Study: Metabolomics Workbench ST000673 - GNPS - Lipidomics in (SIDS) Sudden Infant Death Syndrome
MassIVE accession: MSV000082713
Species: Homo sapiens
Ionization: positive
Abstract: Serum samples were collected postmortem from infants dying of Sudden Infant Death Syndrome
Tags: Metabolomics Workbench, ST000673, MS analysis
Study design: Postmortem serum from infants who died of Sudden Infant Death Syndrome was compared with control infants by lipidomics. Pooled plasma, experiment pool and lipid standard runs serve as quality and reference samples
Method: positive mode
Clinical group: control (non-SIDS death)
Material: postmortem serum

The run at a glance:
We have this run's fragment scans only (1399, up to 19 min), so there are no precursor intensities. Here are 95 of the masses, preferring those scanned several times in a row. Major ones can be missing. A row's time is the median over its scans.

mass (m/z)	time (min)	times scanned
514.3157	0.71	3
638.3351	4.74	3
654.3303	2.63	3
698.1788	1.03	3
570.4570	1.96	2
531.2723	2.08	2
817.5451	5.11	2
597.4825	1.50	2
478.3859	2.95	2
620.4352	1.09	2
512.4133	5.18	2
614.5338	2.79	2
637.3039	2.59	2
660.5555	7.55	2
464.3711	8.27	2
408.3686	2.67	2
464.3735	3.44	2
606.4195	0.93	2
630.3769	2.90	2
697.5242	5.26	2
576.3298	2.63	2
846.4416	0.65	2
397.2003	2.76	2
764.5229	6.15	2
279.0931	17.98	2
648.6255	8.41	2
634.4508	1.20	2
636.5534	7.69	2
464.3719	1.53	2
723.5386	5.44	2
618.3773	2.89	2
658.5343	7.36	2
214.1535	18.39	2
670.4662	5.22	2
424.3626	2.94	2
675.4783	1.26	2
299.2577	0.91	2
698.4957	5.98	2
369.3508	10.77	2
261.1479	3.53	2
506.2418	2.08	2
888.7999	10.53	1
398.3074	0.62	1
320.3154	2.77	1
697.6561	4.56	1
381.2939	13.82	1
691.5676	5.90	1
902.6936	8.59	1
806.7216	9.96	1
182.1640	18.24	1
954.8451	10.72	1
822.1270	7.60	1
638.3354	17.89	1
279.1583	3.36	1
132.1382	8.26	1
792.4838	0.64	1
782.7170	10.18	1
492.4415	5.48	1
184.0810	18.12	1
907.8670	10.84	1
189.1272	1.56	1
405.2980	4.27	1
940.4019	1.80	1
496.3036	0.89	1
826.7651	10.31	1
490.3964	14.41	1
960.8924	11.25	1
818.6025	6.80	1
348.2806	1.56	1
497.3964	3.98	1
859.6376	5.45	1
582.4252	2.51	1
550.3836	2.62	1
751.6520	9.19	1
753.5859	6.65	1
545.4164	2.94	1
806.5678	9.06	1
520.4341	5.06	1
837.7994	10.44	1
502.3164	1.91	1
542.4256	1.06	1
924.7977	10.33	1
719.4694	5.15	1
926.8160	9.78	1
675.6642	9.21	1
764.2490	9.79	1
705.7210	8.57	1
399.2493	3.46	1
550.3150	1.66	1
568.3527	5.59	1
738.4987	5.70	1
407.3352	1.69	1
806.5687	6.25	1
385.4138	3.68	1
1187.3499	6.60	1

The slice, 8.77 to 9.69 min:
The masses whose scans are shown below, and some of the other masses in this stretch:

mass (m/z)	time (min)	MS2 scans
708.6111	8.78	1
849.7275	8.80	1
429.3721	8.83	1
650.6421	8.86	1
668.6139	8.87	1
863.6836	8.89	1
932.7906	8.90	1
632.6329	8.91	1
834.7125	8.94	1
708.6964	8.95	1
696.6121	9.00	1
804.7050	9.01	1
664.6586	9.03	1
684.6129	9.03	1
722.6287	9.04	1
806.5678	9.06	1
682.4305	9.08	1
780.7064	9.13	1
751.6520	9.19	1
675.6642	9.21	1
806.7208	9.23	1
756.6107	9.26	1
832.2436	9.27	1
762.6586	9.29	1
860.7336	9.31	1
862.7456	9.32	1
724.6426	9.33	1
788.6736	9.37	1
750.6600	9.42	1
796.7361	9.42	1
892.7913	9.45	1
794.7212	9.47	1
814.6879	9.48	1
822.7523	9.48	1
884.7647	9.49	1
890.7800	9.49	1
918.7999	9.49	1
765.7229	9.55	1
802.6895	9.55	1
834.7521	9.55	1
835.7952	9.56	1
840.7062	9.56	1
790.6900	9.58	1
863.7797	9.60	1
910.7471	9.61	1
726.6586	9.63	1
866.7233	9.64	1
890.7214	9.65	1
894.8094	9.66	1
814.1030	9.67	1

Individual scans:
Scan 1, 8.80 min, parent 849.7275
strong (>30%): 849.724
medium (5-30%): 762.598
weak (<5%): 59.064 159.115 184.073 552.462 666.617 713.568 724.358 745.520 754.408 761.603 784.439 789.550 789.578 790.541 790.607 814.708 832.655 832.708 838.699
Tentative composition C51H97N2O7+. Another ion of the same compound would help confirm this.

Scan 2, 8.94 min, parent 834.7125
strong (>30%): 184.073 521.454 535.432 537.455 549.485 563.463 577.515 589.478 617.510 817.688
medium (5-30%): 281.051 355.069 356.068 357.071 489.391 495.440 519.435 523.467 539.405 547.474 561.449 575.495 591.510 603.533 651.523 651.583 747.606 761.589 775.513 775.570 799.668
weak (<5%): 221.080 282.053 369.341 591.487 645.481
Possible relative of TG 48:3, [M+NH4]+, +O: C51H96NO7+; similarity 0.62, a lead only. Mass differences fit NH3 to 817.688.

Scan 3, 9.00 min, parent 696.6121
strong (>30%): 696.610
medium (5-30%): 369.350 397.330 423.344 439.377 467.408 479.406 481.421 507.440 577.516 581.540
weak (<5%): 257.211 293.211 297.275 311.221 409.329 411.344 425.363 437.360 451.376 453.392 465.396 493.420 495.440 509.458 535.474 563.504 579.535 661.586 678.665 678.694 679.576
Ion formula C42H82NO6+; adduct and structure open. Estimated probability 0.98.
Peaks:
  257.211 C15H29O3+
  293.211 C18H29O3+
  311.221 C18H31O4+
  369.350 C27H45+
  397.330 C24H45O4+
  409.329 C25H45O4+
  411.344 C25H47O4+
  423.344 C26H47O4+
  425.363 C26H49O4+
  437.360 C27H49O4+
  439.377 C27H51O4+
  451.376 C28H51O4+
  453.392 C28H53O4+
  465.396 C29H53O4+
  467.408 C29H55O4+
  479.406 C30H55O4+
  495.440 C31H59O4+
  507.440 C32H59O4+ loss of C10H23NO2
  509.458 C32H61O4+ loss of C10H21NO2
  535.474 C34H63O4+ loss of C8H19NO2
  563.504 C36H67O4+ loss of C6H15NO2
  577.516 C37H69O4+ loss of C5H13NO2
  579.535 C37H71O4+ loss of C5H11NO2
  696.610 precursor

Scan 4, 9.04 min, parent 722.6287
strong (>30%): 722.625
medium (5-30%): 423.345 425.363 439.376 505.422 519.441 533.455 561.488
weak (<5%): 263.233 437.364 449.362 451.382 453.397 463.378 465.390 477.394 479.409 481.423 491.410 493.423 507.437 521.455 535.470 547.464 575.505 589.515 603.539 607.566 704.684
Level 3: TG 41:2 | C44H80O6 | [M+NH4]+. Only the total of carbons and double bonds is known.
Peaks:
  423.345 C26H47O4+
  425.363 C26H49O4+
  437.364 C27H49O4+
  439.376 C27H51O4+
  449.362 C28H49O4+
  463.378 C29H51O4+
  477.394 C30H53O4+
  479.409 C30H55O4+
  481.423 C30H57O4+
  491.410 C31H55O4+
  493.423 C31H57O4+
  505.422 C32H57O4+
  507.437 C32H59O4+
  519.441 C33H59O4+
  521.455 C33H61O4+
  533.455 C34H61O4+ loss of C10H23NO2
  535.470 C34H63O4+ loss of C10H21NO2
  561.488 C36H65O4+ loss of C8H19NO2
  575.505 C37H67O4+ loss of C7H17NO2
  589.515 C38H69O4+ loss of C6H15NO2
  607.566 C39H75O4+ loss of C5H9NO2
  722.625 precursor

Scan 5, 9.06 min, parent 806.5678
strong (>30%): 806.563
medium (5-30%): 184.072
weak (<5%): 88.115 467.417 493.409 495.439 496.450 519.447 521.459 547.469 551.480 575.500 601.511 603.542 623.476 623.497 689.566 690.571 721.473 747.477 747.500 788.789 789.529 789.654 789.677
Ion C46H81NO8P+, likely [M+H]+ of C46H80NO8P; structure open. Estimated probability 0.84.
Peaks:
  184.072 C5H15NO4P+
  495.439 C31H59O4+
  496.450 C34H58NO+
  547.469 C35H63O4+
  575.500 C37H67O4+
  623.476 C37H68O5P+ loss of C9H13NO3
  690.571 C43H79O4P+•
  747.500 C43H72O8P+ loss of C3H9N
  806.563 precursor

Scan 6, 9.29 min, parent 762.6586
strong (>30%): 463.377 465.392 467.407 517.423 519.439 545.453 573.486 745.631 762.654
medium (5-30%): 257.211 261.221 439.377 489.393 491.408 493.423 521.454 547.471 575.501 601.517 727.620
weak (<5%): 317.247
triacylglycerol; TG 44:3; C47H84O6; [M+NH4]+.
Peaks:
  257.211 C15H29O3+
  261.221 C18H29O+
  317.247 C21H33O2+
  439.377 C27H51O4+
  463.377 C29H51O4+
  465.392 C29H53O4+
  467.407 C29H55O4+
  489.393 C31H53O4+
  491.408 C31H55O4+
  493.423 C31H57O4+
  517.423 C33H57O4+
  519.439 C33H59O4+
  521.454 C33H61O4+
  545.453 C35H61O4+
  547.471 C35H63O4+
  573.486 C37H65O4+ loss of C10H23NO2
  575.501 C37H67O4+ loss of C10H21NO2
  601.517 C39H69O4+ loss of C8H19NO2
  727.620 C47H83O5+ loss of H2O + NH3
  745.631 C47H85O6+ loss of NH3
  762.654 precursor

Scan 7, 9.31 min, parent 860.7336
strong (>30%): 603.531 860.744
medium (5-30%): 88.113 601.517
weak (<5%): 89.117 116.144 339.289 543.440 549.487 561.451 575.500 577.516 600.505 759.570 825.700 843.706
Tentative composition C53H98NO7+. Estimated probability 0.66.
Peaks:
  88.113 C5H14N+
  116.144 C7H18N+
  339.289 C21H39O3+
  543.440 C35H59O4+
  549.487 C35H65O4+
  561.451 C35H61O5+
  575.500 C37H67O4+
  577.516 C37H69O4+
  601.517 C39H69O4+
  603.531 C39H71O4+
  825.700 C53H93O6+ loss of H2O + NH3
  843.706 C53H95O7+ loss of NH3

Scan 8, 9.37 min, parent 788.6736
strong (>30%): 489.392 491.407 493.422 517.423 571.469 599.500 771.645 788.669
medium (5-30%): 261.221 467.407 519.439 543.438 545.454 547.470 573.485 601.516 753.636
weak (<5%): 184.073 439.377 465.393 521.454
Lipid: TG 46:4 (C49H86O6, [M+NH4]+).
Peaks:
  261.221 C18H29O+
  439.377 C27H51O4+
  465.393 C29H53O4+
  467.407 C29H55O4+
  489.392 C31H53O4+
  491.407 C31H55O4+
  493.422 C31H57O4+
  517.423 C33H57O4+
  519.439 C33H59O4+
  521.454 C33H61O4+
  543.438 C35H59O4+
  545.454 C35H61O4+
  547.470 C35H63O4+
  571.469 C37H63O4+
  573.485 C37H65O4+
  599.500 C39H67O4+ loss of C10H23NO2
  601.516 C39H69O4+ loss of C10H21NO2
  753.636 C49H85O5+ loss of H2O + NH3
  771.645 C49H87O6+ loss of NH3
  788.669 precursor

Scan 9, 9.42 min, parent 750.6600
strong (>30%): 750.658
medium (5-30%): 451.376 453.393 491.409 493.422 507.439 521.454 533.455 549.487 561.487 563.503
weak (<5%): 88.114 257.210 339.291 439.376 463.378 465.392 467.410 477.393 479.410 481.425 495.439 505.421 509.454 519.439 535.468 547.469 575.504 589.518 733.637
Ion formula C46H88NO6+; adduct and structure open. Estimated probability 0.95. Class: Glycerolipids.
Peaks:
  257.210 C15H29O3+
  439.376 C27H51O4+
  451.376 C28H51O4+
  453.393 C28H53O4+
  463.378 C29H51O4+
  465.392 C29H53O4+
  467.410 C29H55O4+
  477.393 C30H53O4+
  479.410 C30H55O4+
  481.425 C30H57O4+
  491.409 C31H55O4+
  493.422 C31H57O4+
  495.439 C31H59O4+
  507.439 C32H59O4+
  509.454 C32H61O4+
  519.439 C33H59O4+
  521.454 C33H61O4+
  533.455 C34H61O4+
  535.468 C34H63O4+
  547.469 C35H63O4+
  549.487 C35H65O4+
  561.487 C36H65O4+ loss of C10H23NO2
  563.503 C36H67O4+ loss of C10H21NO2
  575.504 C37H67O4+ loss of C9H21NO2
  589.518 C38H69O4+ loss of C8H19NO2
  733.637 C46H85O6+ loss of NH3
  750.658 precursor

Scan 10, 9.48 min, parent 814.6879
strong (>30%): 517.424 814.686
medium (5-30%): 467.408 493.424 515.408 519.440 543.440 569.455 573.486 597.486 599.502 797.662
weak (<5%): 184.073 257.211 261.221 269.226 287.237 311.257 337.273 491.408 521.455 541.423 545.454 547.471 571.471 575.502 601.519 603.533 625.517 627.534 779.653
triacylglycerol; TG 48:5; C51H88O6; [M+NH4]+.
Peaks:
  257.211 C15H29O3+
  261.221 C18H29O+
  269.226 C20H29+
  287.237 C20H31O+
  311.257 C19H35O3+
  337.273 C21H37O3+
  467.408 C29H55O4+
  491.408 C31H55O4+
  493.424 C31H57O4+
  515.408 C33H55O4+
  517.424 C33H57O4+
  519.440 C33H59O4+
  521.455 C33H61O4+
  541.423 C35H57O4+
  543.440 C35H59O4+
  545.454 C35H61O4+
  547.471 C35H63O4+
  569.455 C37H61O4+
  571.471 C37H63O4+
  573.486 C37H65O4+
  575.502 C37H67O4+
  597.486 C39H65O4+
  599.502 C39H67O4+
  601.519 C39H69O4+
  603.533 C39H71O4+
  625.517 C41H69O4+ loss of C10H23NO2
  627.534 C41H71O4+ loss of C10H21NO2
  779.653 C51H87O5+ loss of H2O + NH3
  797.662 C51H89O6+ loss of NH3
  814.686 precursor

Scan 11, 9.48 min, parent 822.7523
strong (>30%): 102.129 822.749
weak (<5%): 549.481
Tentative composition C51H100NO6+. This scan alone may not settle the call. Estimated probability 0.75.

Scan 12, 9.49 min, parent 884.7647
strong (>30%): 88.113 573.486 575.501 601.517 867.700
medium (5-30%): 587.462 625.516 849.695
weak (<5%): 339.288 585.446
Ion formula C56H102NO6+; adduct and structure open. Estimated probability 0.99. Class: Glycerolipids.
Peaks:
  339.288 C21H39O3+
  573.486 C37H65O4+
  575.501 C37H67O4+
  601.517 C39H69O4+
  625.516 C41H69O4+

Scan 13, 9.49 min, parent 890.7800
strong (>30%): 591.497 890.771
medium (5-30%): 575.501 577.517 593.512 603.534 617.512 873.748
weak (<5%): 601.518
[M+NH4]+ of C55H100O7. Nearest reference: TG 52:3;O; the fit is partial.
Peaks:
  575.501 C37H67O4+
  577.517 C37H69O4+
  591.497 C37H67O5+
  593.512 C37H69O5+
  601.518 C39H69O4+
  603.534 C39H71O4+
  617.512 C39H69O5+
  890.771 precursor

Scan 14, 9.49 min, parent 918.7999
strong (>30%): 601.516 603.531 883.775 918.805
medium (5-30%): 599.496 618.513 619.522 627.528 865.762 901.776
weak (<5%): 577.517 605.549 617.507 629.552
Tentative composition C57H106NO7+. What was isolated is the M+2 isotope of that ion.

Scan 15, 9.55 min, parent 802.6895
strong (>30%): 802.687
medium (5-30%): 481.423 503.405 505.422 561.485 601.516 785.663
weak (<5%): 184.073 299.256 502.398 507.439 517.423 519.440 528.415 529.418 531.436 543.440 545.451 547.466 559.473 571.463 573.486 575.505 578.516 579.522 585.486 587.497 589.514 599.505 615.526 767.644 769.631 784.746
Lipid: TG 47:4 (C50H88O6, [M+NH4]+).
Peaks:
  299.256 C18H35O3+
  481.423 C30H57O4+
  505.422 C32H57O4+
  507.439 C32H59O4+
  517.423 C33H57O4+
  519.440 C33H59O4+
  543.440 C35H59O4+
  559.473 C36H63O4+
  561.485 C36H65O4+
  573.486 C37H65O4+
  575.505 C37H67O4+
  578.516 C36H68NO4+
  585.486 C38H65O4+
  589.514 C38H69O4+
  599.505 C39H67O4+
  601.516 C39H69O4+
  785.663 C50H89O6+ loss of NH3
  802.687 precursor

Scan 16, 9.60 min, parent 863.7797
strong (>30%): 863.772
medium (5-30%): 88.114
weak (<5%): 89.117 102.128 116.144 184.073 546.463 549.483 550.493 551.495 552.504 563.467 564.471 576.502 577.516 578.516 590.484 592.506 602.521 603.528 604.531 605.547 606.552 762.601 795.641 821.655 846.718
Fragments with one fitting formula: 116.144 C7H18N+, 102.128 C6H16N+.

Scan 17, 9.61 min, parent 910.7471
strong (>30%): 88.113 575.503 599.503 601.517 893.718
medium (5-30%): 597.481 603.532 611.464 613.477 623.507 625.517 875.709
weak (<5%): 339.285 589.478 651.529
Ion C57H100NO7+, likely [M+NH4]+ of C57H96O7; structure open. Estimated probability 0.92. Class: Glycerolipids.
Peaks:
  575.503 C37H67O4+
  589.478 C37H65O5+
  599.503 C39H67O4+
  601.517 C39H69O4+
  603.532 C39H71O4+
  611.464 C39H63O5+
  623.507 C41H67O4+
  625.517 C41H69O4+
  875.709 C57H95O6+ loss of H2O + NH3
  893.718 C57H97O7+ loss of NH3

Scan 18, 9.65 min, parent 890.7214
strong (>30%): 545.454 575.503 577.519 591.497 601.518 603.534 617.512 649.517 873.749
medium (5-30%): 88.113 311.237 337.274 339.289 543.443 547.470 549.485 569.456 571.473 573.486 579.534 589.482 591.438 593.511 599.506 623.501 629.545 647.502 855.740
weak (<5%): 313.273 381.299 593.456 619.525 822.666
Ion formula C57H96NO6+; adduct and structure open. Estimated probability 0.94.
Peaks:
  311.237 C22H31O+
  313.273 C19H37O3+
  337.274 C21H37O3+
  339.289 C21H39O3+
  381.299 C23H41O4+
  545.454 C35H61O4+
  547.470 C35H63O4+
  549.485 C35H65O4+
  569.456 C37H61O4+
  571.473 C37H63O4+
  573.486 C37H65O4+
  575.503 C37H67O4+
  577.519 C37H69O4+
  579.534 C37H71O4+
  589.482 C37H65O5+
  591.438 C39H59O4+
  591.497 C37H67O5+
  593.456 C39H61O4+
  593.511 C37H69O5+
  601.518 C39H69O4+
  603.534 C39H71O4+
  617.512 C39H69O5+
  619.525 C39H71O5+
  623.501 C41H67O4+
  629.545 C41H73O4+
  647.502 C43H67O4+
  649.517 C43H69O4+

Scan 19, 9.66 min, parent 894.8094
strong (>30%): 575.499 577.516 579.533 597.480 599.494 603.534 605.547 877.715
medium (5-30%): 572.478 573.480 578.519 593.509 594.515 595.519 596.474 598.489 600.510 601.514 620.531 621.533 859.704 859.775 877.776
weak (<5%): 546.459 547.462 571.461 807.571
Tentative composition C55H108NO7+.

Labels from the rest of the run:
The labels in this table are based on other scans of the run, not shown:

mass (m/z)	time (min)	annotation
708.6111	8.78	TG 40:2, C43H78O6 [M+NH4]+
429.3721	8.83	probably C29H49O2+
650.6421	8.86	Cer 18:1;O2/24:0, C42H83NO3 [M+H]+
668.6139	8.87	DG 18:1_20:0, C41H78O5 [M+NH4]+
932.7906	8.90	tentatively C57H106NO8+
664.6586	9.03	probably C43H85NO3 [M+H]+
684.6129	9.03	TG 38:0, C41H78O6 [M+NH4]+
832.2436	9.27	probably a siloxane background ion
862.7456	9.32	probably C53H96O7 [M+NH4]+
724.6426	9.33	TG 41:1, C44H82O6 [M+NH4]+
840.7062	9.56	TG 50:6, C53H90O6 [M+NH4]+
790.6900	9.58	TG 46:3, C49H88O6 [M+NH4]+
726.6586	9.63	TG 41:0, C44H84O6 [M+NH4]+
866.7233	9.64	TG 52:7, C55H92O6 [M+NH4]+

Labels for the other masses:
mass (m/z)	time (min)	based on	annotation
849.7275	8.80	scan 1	tentatively C51H97N2O7+
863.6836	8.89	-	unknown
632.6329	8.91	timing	probably [M+H-H2O]+ of the molecule that gives 650.6421 (Cer 18:1;O2/24:0)
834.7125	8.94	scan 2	unknown
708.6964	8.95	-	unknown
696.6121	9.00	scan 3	C42H82NO6+
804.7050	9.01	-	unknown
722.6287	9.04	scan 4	TG 41:2, C44H80O6 [M+NH4]+
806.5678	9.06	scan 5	probably C46H80NO8P [M+H]+
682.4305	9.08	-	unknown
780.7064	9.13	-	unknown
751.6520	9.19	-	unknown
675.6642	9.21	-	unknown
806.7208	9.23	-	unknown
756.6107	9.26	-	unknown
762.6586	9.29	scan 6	TG 44:3, C47H84O6 [M+NH4]+
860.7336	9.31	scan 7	tentatively C53H98NO7+
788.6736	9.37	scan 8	TG 46:4, C49H86O6 [M+NH4]+
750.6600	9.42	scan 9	C46H88NO6+
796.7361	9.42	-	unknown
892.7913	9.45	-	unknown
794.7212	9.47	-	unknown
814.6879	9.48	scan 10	TG 48:5, C51H88O6 [M+NH4]+
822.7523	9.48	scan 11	tentatively C51H100NO6+
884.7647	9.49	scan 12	C56H102NO6+
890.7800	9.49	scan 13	tentatively TG 52:3;O or an isomer, C55H100O7 [M+NH4]+
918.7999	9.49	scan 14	perhaps an isotope peak of C57H106NO7+
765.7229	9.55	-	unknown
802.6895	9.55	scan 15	TG 47:4, C50H88O6 [M+NH4]+
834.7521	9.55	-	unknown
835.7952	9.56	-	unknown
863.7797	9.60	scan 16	unknown
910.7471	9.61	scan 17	probably C57H96O7 [M+NH4]+
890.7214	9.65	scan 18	C57H96NO6+
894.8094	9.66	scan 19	tentatively C55H108NO7+
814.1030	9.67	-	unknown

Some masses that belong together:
- At 8.86 min, 2 masses probably come from one molecule, Cer 18:1;O2/24:0 (C42H83NO3): 650.6421 [M+H]+ and 632.6329 [M+H-H2O]+.